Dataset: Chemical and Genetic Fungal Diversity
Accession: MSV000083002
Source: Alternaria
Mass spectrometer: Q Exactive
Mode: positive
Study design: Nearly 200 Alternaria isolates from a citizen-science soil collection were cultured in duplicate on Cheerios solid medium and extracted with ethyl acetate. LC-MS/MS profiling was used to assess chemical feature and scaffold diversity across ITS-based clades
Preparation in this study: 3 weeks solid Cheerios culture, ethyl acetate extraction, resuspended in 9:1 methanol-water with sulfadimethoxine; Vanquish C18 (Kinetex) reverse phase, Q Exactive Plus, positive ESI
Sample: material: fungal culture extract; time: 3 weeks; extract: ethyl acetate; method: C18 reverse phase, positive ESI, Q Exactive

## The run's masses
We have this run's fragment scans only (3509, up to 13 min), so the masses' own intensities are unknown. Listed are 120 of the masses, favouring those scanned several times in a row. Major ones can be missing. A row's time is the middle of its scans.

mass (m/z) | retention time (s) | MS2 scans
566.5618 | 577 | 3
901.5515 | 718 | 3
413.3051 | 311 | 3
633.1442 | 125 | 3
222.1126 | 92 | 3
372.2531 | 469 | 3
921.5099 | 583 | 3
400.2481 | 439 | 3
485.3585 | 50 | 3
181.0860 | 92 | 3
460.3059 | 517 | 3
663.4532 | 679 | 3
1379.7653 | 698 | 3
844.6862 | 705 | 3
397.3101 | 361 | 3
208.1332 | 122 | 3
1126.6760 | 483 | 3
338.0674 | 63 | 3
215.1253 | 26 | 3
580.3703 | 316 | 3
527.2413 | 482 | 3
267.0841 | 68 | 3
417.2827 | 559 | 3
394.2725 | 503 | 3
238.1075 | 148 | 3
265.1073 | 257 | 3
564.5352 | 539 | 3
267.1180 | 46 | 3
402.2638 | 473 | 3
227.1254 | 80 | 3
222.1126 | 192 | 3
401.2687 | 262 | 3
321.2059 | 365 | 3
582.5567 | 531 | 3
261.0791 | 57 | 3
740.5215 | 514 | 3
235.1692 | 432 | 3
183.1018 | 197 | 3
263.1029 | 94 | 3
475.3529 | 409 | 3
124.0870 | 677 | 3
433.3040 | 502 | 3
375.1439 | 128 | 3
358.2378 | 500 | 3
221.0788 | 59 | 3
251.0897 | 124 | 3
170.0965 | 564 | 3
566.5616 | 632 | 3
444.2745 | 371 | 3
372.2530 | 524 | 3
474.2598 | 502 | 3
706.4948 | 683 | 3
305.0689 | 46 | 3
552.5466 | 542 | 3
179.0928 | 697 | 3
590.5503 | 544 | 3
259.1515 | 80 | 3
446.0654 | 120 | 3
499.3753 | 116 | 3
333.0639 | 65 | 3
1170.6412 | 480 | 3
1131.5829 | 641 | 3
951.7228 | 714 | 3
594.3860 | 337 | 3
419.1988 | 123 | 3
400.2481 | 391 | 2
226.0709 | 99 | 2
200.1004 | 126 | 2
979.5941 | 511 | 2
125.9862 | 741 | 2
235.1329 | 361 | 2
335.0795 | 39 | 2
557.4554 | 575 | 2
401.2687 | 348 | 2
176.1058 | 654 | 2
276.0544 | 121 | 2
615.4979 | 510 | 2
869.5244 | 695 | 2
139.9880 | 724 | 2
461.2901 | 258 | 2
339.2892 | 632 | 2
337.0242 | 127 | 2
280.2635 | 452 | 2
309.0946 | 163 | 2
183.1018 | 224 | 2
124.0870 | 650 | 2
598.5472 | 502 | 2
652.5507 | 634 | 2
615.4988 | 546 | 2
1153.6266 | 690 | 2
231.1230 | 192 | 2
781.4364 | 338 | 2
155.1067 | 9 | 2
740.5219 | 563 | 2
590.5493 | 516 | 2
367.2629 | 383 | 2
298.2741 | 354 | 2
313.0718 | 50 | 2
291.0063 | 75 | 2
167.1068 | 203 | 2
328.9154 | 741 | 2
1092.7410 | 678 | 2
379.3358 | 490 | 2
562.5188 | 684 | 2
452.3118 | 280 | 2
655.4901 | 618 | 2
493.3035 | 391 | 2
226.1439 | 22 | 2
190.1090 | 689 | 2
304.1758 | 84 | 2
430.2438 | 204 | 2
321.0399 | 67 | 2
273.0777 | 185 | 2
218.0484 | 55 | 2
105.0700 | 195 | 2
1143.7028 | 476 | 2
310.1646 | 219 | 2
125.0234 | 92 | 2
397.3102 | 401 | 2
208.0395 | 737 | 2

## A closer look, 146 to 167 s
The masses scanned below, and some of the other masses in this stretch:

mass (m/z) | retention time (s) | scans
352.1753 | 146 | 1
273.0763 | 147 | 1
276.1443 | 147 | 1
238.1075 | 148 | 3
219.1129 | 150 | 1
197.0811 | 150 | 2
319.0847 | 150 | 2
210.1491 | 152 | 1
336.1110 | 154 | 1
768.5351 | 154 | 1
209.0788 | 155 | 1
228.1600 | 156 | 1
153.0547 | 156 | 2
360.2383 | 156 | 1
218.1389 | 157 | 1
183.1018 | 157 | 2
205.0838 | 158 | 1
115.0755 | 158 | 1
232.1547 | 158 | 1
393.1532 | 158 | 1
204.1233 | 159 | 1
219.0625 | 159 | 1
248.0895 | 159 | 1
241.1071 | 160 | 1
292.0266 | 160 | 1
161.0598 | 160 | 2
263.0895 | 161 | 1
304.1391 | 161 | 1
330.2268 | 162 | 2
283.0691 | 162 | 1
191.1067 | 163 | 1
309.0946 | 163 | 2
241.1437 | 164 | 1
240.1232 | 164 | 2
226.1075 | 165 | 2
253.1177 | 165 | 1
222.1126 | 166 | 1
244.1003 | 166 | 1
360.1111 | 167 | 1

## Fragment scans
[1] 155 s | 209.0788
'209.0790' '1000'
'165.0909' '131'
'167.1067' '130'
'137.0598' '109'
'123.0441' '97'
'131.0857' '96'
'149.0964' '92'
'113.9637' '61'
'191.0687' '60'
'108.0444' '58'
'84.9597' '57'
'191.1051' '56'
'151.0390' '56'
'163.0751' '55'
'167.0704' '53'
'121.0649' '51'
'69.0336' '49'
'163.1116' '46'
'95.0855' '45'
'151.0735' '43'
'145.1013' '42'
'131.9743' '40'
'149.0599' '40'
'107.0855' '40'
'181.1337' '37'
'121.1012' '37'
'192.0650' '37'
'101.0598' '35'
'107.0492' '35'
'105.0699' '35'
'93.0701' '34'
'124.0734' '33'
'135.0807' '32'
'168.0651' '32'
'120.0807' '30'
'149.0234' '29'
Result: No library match. Formula: undetermined. Precursor loses H2O to 191.0687. By mass alone: 137.0598 C8H9O2+, 107.0855 C8H11+, 101.0598 C5H9O2+, 95.0855 C7H11+, 93.0701 C7H9+, 69.0336 C4H5O+.

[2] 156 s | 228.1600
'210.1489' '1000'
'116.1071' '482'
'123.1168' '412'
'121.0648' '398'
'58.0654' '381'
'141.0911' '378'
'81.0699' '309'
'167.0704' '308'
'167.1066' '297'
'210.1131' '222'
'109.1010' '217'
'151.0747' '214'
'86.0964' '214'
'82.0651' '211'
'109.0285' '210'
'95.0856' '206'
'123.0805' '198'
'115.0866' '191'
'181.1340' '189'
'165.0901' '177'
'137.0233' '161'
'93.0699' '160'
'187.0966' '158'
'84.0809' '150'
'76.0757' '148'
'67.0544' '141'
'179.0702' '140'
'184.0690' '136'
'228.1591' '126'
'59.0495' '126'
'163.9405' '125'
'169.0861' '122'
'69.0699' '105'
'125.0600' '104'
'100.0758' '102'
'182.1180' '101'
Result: Tentative composition C12H22NO3+.
Peaks: 58.0654 C3H8N+ (C9H14O3 lost); 59.0495 C3H7O+ (C9H15NO2 lost); 67.0544 C5H7+ (C7H15NO3 lost); 69.0699 C5H9+ (C7H13NO3 lost); 76.0757 C3H10NO+ (C9H12O2 lost); 81.0699 C6H9+ (C6H13NO3 lost); 82.0651 C5H8N+ (C7H14O3 lost); 84.0809 C5H10N+ (C7H12O3 lost); 86.0964 C5H12N+ (C7H10O3 lost); 93.0699 C7H9+ (C5H13NO3 lost); 95.0856 C7H11+ (C5H11NO3 lost); 100.0758 C5H10NO+ (C7H12O2 lost); 109.0285 C6H5O2+; 109.1010 C8H13+ (C4H9NO3 lost); 116.1071 C6H14NO+ (C6H8O2 lost); 121.0648 C8H9O+; 123.0805 C8H11O+ (C4H11NO2 lost); 123.1168 C9H15+ (C3H7NO3 lost); 125.0600 C7H9O2+ (C5H13NO lost); 141.0911 C8H13O2+ (C4H9NO lost); 151.0747 C9H11O2+; 165.0901 C10H13O2+; 167.1066 C10H15O2+ (C2H7NO lost); 169.0861 C9H13O3+ (C3H9N lost); 182.1180 C10H16NO2+ (C2H6O lost); 210.1489 C12H20NO2+ (H2O lost); 228.1591 C12H22NO3+ precursor

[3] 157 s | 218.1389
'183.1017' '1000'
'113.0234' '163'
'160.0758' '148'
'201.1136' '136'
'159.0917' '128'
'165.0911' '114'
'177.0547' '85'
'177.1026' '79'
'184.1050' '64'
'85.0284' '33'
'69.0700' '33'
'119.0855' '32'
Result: C10H20NO4+; most likely C10H16O4 as [M+NH4]+. No structure assigned.
Peaks: 113.0234 C5H5O3+; 165.0911 C10H13O2+ (2 H2O + NH3 lost); 183.1017 C10H15O3+ (H2O + NH3 lost)

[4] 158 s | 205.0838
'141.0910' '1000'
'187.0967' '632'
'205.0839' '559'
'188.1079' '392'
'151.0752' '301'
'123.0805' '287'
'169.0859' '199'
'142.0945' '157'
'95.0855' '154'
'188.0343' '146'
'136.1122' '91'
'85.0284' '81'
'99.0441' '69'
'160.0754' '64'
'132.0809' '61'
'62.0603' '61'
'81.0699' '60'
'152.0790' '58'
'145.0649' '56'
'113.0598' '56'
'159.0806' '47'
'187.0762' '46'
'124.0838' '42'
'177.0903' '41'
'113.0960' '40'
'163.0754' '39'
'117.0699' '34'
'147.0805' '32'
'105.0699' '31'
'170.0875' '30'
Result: Tentative composition C10H14NaO3+. This scan alone may not settle the call.
Peaks: 81.0699 C6H9+ (C4H5NaO3 lost); 85.0284 C4H5O2+ (C6H9NaO lost); 95.0855 C7H11+ (C3H3NaO3 lost); 99.0441 C5H7O2+ (C5H7NaO lost); 113.0598 C6H9O2+ (C4H5NaO lost); 123.0805 C8H11O+ (C2H3NaO2 lost); 141.0910 C8H13O2+ (C2HNaO lost); 145.0649 C10H9O+; 151.0752 C9H11O2+ (CH3NaO lost); 169.0859 C9H13O3+ (CHNa lost); 205.0839 C10H14NaO3+ precursor

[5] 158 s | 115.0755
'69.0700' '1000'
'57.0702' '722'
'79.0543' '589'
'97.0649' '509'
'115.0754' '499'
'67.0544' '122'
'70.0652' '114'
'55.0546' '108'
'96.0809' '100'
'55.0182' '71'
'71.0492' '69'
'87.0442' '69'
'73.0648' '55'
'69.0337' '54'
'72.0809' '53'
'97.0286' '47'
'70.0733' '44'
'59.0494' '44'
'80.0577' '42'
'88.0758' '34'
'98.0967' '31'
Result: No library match. Formula: undetermined. Precursor loses H2O to 97.0649, 2 H2O to 79.0543, CH2O2 to 69.0700, C2H4O2 to 55.0546. By mass alone: 97.0649 C6H9O+, 87.0442 C4H7O2+, 73.0648 C4H9O+, 71.0492 C4H7O+, 70.0652 C4H8N+, 69.0700 C5H9+, 69.0337 C4H5O+, 67.0544 C5H7+, 57.0702 C4H9+, 55.0546 C4H7+, 55.0182 C3H3O+.

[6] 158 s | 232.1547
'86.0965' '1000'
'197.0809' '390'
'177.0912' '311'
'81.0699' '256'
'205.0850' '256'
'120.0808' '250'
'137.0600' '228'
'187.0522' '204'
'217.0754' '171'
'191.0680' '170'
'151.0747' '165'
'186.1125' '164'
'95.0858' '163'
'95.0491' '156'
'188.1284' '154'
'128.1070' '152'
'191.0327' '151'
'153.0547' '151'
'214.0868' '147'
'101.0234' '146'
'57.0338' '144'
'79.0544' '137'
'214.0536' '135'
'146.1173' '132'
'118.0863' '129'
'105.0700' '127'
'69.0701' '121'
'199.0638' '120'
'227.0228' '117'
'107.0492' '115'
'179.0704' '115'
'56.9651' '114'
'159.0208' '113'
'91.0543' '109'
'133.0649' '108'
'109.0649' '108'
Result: Tentative composition C11H22NO4+.
Peaks: 57.0338 C3H5O+ (C8H17NO3 lost); 69.0701 C5H9+ (C6H13NO4 lost); 79.0544 C6H7+; 81.0699 C6H9+ (C5H13NO4 lost); 86.0965 C5H12N+ (C6H10O4 lost); 91.0543 C7H7+; 95.0491 C6H7O+; 95.0858 C7H11+ (C4H11NO4 lost); 101.0234 C4H5O3+ (C7H17NO lost); 105.0700 C8H9+; 107.0492 C7H7O+; 109.0649 C7H9O+; 118.0863 C5H12NO2+ (C6H10O2 lost); 120.0808 C8H10N+; 128.1070 C7H14NO+ (C4H8O3 lost); 133.0649 C9H9O+; 137.0600 C8H9O2+; 146.1173 C7H16NO2+ (C4H6O2 lost); 151.0747 C9H11O2+; 186.1125 C9H16NO3+ (C2H6O lost); 188.1284 C9H18NO3+ (C2H4O lost)

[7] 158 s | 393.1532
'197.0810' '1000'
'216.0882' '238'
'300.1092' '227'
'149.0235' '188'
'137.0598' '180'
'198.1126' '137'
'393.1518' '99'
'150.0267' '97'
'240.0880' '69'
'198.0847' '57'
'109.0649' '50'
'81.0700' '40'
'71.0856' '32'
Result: Tentative composition C20H25O8+. This scan alone may not settle the call.
Peaks: 81.0700 C6H9+; 109.0649 C7H9O+; 137.0598 C8H9O2+; 149.0235 C8H5O3+; 197.0810 C10H13O4+ (C10H12O4 lost); 393.1518 C20H25O8+ precursor

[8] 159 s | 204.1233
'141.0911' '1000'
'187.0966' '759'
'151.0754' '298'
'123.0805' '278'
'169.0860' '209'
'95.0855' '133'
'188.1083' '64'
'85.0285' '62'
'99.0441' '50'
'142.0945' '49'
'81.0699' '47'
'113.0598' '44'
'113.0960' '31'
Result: The ion is C9H18NO4+.
Peaks: 81.0699 C6H9+ (C3H9NO4 lost); 85.0285 C4H5O2+ (C5H13NO2 lost); 95.0855 C7H11+ (C2H7NO4 lost); 99.0441 C5H7O2+ (C4H11NO2 lost); 113.0598 C6H9O2+ (C3H9NO2 lost); 123.0805 C8H11O+; 141.0911 C8H13O2+ (CH5NO2 lost); 151.0754 C9H11O2+ (2 H2O + NH3 lost); 169.0860 C9H13O3+ (H2O + NH3 lost); 187.0966 C9H15O4+ (NH3 lost)

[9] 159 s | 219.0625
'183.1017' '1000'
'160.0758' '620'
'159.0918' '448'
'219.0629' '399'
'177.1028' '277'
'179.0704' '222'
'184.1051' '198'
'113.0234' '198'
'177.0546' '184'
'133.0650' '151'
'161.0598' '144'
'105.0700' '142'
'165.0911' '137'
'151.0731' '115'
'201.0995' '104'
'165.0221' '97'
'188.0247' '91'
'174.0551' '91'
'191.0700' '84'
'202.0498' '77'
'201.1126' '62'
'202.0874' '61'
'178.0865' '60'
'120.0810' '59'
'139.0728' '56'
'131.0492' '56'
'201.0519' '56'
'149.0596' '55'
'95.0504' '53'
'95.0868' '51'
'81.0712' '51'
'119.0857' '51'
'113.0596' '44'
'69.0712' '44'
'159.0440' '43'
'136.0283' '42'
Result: Tentative composition C10H12NaO4+. This scan alone may not settle the call. Much of the strong signal is not assigned to this ion.

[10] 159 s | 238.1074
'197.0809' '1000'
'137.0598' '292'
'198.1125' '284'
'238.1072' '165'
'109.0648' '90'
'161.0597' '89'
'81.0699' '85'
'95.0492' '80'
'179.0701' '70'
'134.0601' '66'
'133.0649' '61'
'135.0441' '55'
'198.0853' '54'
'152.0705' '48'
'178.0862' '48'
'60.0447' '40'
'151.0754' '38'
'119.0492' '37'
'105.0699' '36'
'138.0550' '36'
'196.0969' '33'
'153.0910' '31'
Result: The ion is C12H16NO4+.
Peaks: 60.0447 C2H6NO+ (C10H10O3 lost); 81.0699 C6H9+ (C6H7NO4 lost); 95.0492 C6H7O+ (C6H9NO3 lost); 109.0648 C7H9O+ (C5H7NO3 lost); 133.0649 C9H9O+ (C3H7NO3 lost); 134.0601 C8H8NO+ (C4H8O3 lost); 135.0441 C8H7O2+ (C4H9NO2 lost); 137.0598 C8H9O2+ (C4H7NO2 lost); 152.0705 C8H10NO2+ (C4H6O2 lost); 161.0597 C10H9O2+ (C2H7NO2 lost); 178.0862 C10H12NO2+ (C2H4O2 lost); 179.0701 C10H11O3+ (C2H5NO lost); 197.0809 C10H13O4+ (C2H3N lost); 238.1072 C12H16NO4+ precursor

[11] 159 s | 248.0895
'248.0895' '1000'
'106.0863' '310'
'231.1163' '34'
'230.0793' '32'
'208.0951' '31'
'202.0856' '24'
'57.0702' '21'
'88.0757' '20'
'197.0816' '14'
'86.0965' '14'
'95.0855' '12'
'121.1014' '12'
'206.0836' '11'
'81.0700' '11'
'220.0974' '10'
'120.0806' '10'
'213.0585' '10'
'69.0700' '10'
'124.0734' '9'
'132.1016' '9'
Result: C11H15NNaO4+; most likely C11H15NO4 as [M+Na]+. No structure assigned.
Peaks: 57.0702 C4H9+ (C7H6NNaO4 lost); 86.0965 C5H12N+ (C6H3NaO4 lost); 88.0757 C4H10NO+ (C7H5NaO3 lost); 106.0863 C4H12NO2+ (C7H3NaO2 lost); 197.0816 C10H13O4+ (CH2NNa lost); 230.0793 C11H13NNaO3+ (H2O lost); 248.0895 C11H15NNaO4+ precursor

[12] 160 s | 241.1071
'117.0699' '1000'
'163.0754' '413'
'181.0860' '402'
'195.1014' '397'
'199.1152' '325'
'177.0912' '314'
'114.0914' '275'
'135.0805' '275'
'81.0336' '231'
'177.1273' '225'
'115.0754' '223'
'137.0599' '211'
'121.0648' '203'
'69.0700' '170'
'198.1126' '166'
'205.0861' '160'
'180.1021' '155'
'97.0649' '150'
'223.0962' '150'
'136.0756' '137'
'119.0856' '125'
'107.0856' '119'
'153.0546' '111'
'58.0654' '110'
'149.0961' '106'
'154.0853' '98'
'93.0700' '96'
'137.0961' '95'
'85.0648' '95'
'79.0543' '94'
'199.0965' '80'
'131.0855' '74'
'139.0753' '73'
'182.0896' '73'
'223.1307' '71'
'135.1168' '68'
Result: C12H17O5+; most likely C12H16O5 as [M+H]+. No structure assigned.
Peaks: 69.0700 C5H9+ (C7H8O5 lost); 79.0543 C6H7+ (C6H10O5 lost); 81.0336 C5H5O+ (C7H12O4 lost); 85.0648 C5H9O+ (C7H8O4 lost); 93.0700 C7H9+ (C5H8O5 lost); 97.0649 C6H9O+ (C6H8O4 lost); 107.0856 C8H11+ (C4H6O5 lost); 115.0754 C6H11O2+ (C6H6O3 lost); 117.0699 C9H9+ (C3H8O5 lost); 119.0856 C9H11+ (C3H6O5 lost); 121.0648 C8H9O+ (C4H8O4 lost); 131.0855 C10H11+ (C2H6O5 lost); 135.0805 C9H11O+ (C3H6O4 lost); 135.1168 C10H15+ (C2H2O5 lost); 137.0599 C8H9O2+ (C4H8O3 lost); 137.0961 C9H13O+ (C3H4O4 lost); 139.0753 C8H11O2+ (C4H6O3 lost); 149.0961 C10H13O+ (C2H4O4 lost); 153.0546 C8H9O3+ (C4H8O2 lost); 163.0754 C10H11O2+ (C2H6O3 lost); 177.0912 C11H13O2+ (CH2O2 + H2O lost); 181.0860 C10H13O3+ (C2H4O2 lost); 195.1014 C11H15O3+ (CH2O2 lost); 199.0965 C10H15O4+ (C2H2O lost); 205.0861 C12H13O3+ (2 H2O lost); 223.0962 C12H15O4+ (H2O lost)

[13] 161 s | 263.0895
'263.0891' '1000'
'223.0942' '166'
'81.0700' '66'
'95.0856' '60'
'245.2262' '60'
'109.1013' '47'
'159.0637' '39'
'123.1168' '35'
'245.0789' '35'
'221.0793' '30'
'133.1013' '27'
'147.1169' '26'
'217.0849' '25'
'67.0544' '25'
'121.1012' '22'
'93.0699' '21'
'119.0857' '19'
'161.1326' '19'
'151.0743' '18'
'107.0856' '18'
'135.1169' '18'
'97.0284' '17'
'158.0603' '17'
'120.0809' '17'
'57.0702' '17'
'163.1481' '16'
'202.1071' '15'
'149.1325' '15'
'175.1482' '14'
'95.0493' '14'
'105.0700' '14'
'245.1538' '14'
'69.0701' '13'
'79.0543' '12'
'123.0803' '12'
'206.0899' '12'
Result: Elutes with scan 12, and together they fit one molecule, C12H16O5, as [M+H]+ there and [M+Na]+ here. From this scan alone: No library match. Tentative formulas, best first: C12H16NaO5+ 0.24. Precursor loses H2O to 245.0789, C2H2O to 221.0793, CH2O2 to 217.0849. By mass alone: 135.1169 C10H15+, 133.1013 C10H13+, 123.1168 C9H15+, 123.0803 C8H11O+, 120.0809 C8H10N+, 119.0857 C9H11+, 109.1013 C8H13+, 107.0856 C8H11+, 105.0700 C8H9+, 97.0284 C5H5O2+, 95.0856 C7H11+, 95.0493 C6H7O+, 93.0699 C7H9+, 81.0700 C6H9+, 79.0543 C6H7+, 69.0701 C5H9+, 67.0544 C5H7+, 57.0702 C4H9+.

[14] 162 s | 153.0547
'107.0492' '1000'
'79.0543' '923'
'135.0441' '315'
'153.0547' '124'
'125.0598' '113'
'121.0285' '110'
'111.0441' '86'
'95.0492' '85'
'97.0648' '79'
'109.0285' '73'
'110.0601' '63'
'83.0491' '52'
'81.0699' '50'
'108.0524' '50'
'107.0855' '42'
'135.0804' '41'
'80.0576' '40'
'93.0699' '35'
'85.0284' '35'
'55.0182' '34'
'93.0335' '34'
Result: The ion is C8H9O3+.
Peaks: 79.0543 C6H7+ (C2H2O3 lost); 81.0699 C6H9+ (C2O3 lost); 83.0491 C5H7O+ (C3H2O2 lost); 95.0492 C6H7O+ (C2H2O2 lost); 97.0648 C6H9O+ (C2O2 lost); 107.0492 C7H7O+ (CH2O2 lost); 109.0285 C6H5O2+ (C2H4O lost); 111.0441 C6H7O2+ (C2H2O lost); 121.0285 C7H5O2+ (CH4O lost); 125.0598 C7H9O2+ (CO lost); 135.0441 C8H7O2+ (H2O lost); 153.0547 C8H9O3+ precursor

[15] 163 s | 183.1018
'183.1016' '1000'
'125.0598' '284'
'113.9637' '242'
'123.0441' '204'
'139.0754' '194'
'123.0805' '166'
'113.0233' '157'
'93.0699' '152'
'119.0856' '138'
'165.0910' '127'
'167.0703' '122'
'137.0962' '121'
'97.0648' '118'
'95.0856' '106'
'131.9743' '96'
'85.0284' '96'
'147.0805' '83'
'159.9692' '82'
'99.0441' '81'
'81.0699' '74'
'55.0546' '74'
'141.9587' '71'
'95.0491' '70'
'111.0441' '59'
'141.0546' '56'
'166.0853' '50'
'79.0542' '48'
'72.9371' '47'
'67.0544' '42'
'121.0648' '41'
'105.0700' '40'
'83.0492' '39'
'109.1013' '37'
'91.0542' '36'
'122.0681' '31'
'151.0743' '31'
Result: C10H15O3+; most likely C10H14O3 as [M+H]+. No structure assigned.
Peaks: 55.0546 C4H7+ (C6H8O3 lost); 67.0544 C5H7+ (C5H8O3 lost); 79.0542 C6H7+ (C4H8O3 lost); 81.0699 C6H9+ (C4H6O3 lost); 83.0492 C5H7O+ (C5H8O2 lost); 85.0284 C4H5O2+ (C6H10O lost); 91.0542 C7H7+ (C3H8O3 lost); 93.0699 C7H9+ (C3H6O3 lost); 95.0491 C6H7O+ (C4H8O2 lost); 95.0856 C7H11+ (C3H4O3 lost); 97.0648 C6H9O+ (C4H6O2 lost); 99.0441 C5H7O2+ (C5H8O lost); 105.0700 C8H9+ (C2H6O3 lost); 109.1013 C8H13+ (C2H2O3 lost); 111.0441 C6H7O2+ (C4H8O lost); 113.0233 C5H5O3+ (C5H10 lost); 119.0856 C9H11+ (CH2O2 + H2O lost); 121.0648 C8H9O+ (C2H6O2 lost); 123.0441 C7H7O2+ (C3H8O lost); 123.0805 C8H11O+ (C2H4O2 lost); 125.0598 C7H9O2+ (C3H6O lost); 137.0962 C9H13O+ (CH2O2 lost); 139.0754 C8H11O2+ (C2H4O lost); 141.0546 C7H9O3+ (C3H6 lost); 147.0805 C10H11O+ (2 H2O lost); 165.0910 C10H13O2+ (H2O lost); 167.0703 C9H11O3+ (CH4 lost); 183.1016 C10H15O3+ precursor

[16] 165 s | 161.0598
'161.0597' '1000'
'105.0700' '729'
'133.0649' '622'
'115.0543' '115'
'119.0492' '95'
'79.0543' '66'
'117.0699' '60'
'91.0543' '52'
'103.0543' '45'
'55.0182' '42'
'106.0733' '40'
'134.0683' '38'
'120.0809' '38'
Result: The ion is C10H9O2+.
Peaks: 55.0182 C3H3O+ (C7H6O lost); 79.0543 C6H7+ (C4H2O2 lost); 91.0543 C7H7+ (C3H2O2 lost); 103.0543 C8H7+ (C2H2O2 lost); 105.0700 C8H9+ (C2O2 lost); 115.0543 C9H7+ (CH2O2 lost); 117.0699 C9H9+ (CO2 lost); 119.0492 C8H7O+ (C2H2O lost); 133.0649 C9H9O+ (CO lost); 161.0597 C10H9O2+ precursor
Candidates for C10H8O2 [M+H]+, with the chance of each: 0.09 Viburtinal, Cc1cocc2c(C=O)ccc1-2; 0.04 3-methyl-1-benzofuran-7-carbaldehyde, Cc1coc2c(C=O)cccc12; 0.87 something else

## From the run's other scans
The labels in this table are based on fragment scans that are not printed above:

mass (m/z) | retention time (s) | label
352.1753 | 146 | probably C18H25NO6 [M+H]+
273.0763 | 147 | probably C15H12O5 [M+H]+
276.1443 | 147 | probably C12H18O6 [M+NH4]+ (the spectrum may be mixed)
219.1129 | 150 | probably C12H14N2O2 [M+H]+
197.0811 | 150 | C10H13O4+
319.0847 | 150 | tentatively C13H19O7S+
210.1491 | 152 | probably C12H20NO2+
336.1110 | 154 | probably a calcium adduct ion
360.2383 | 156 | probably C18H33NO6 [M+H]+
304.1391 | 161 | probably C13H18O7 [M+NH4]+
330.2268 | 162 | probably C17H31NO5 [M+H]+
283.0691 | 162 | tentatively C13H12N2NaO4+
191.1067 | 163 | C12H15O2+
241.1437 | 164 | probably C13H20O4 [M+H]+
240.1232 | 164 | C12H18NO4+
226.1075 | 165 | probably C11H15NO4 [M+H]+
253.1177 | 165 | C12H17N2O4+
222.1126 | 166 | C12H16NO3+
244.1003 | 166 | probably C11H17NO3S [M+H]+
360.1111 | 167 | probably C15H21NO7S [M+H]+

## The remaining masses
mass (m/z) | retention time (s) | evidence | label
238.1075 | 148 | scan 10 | C12H16NO4+
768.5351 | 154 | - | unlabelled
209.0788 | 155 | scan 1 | unlabelled
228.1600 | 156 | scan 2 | tentatively C12H22NO3+
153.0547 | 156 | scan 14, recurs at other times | C8H9O3+ (perhaps background, or a peak's tail)
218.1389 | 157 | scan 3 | probably C10H16O4 [M+NH4]+
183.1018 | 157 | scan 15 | probably C10H14O3 [M+H]+
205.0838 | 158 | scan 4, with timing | probably [M+Na]+ of the molecule that gives 183.1018 (C10H14O3)
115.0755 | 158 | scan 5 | unlabelled
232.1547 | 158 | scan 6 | tentatively C11H22NO4+
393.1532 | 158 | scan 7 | tentatively C20H25O8+
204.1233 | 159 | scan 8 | C9H18NO4+
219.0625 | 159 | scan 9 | tentatively C10H12NaO4+ (the spectrum may be mixed)
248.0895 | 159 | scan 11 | probably C11H15NO4 [M+Na]+
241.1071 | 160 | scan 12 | probably C12H16O5 [M+H]+
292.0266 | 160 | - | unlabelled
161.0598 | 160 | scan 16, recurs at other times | C10H9O2+ (perhaps background, or a peak's tail)
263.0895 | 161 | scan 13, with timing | probably [M+Na]+ of the molecule that gives 241.1071 (C12H16O5)
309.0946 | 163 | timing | probably [M+Na]+ of the molecule that gives 304.1391 (C13H18O7)

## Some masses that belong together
- At 157 s, 2 masses probably come from one molecule, C10H14O3: 183.1018 [M+H]+ and 205.0838 [M+Na]+.
- At 160 s, 2 masses probably come from one molecule, C12H16O5: 241.1071 [M+H]+ and 263.0895 [M+Na]+.
- At 161 s, 2 masses probably come from one molecule, C13H18O7: 304.1391 [M+NH4]+ and 309.0946 [M+Na]+.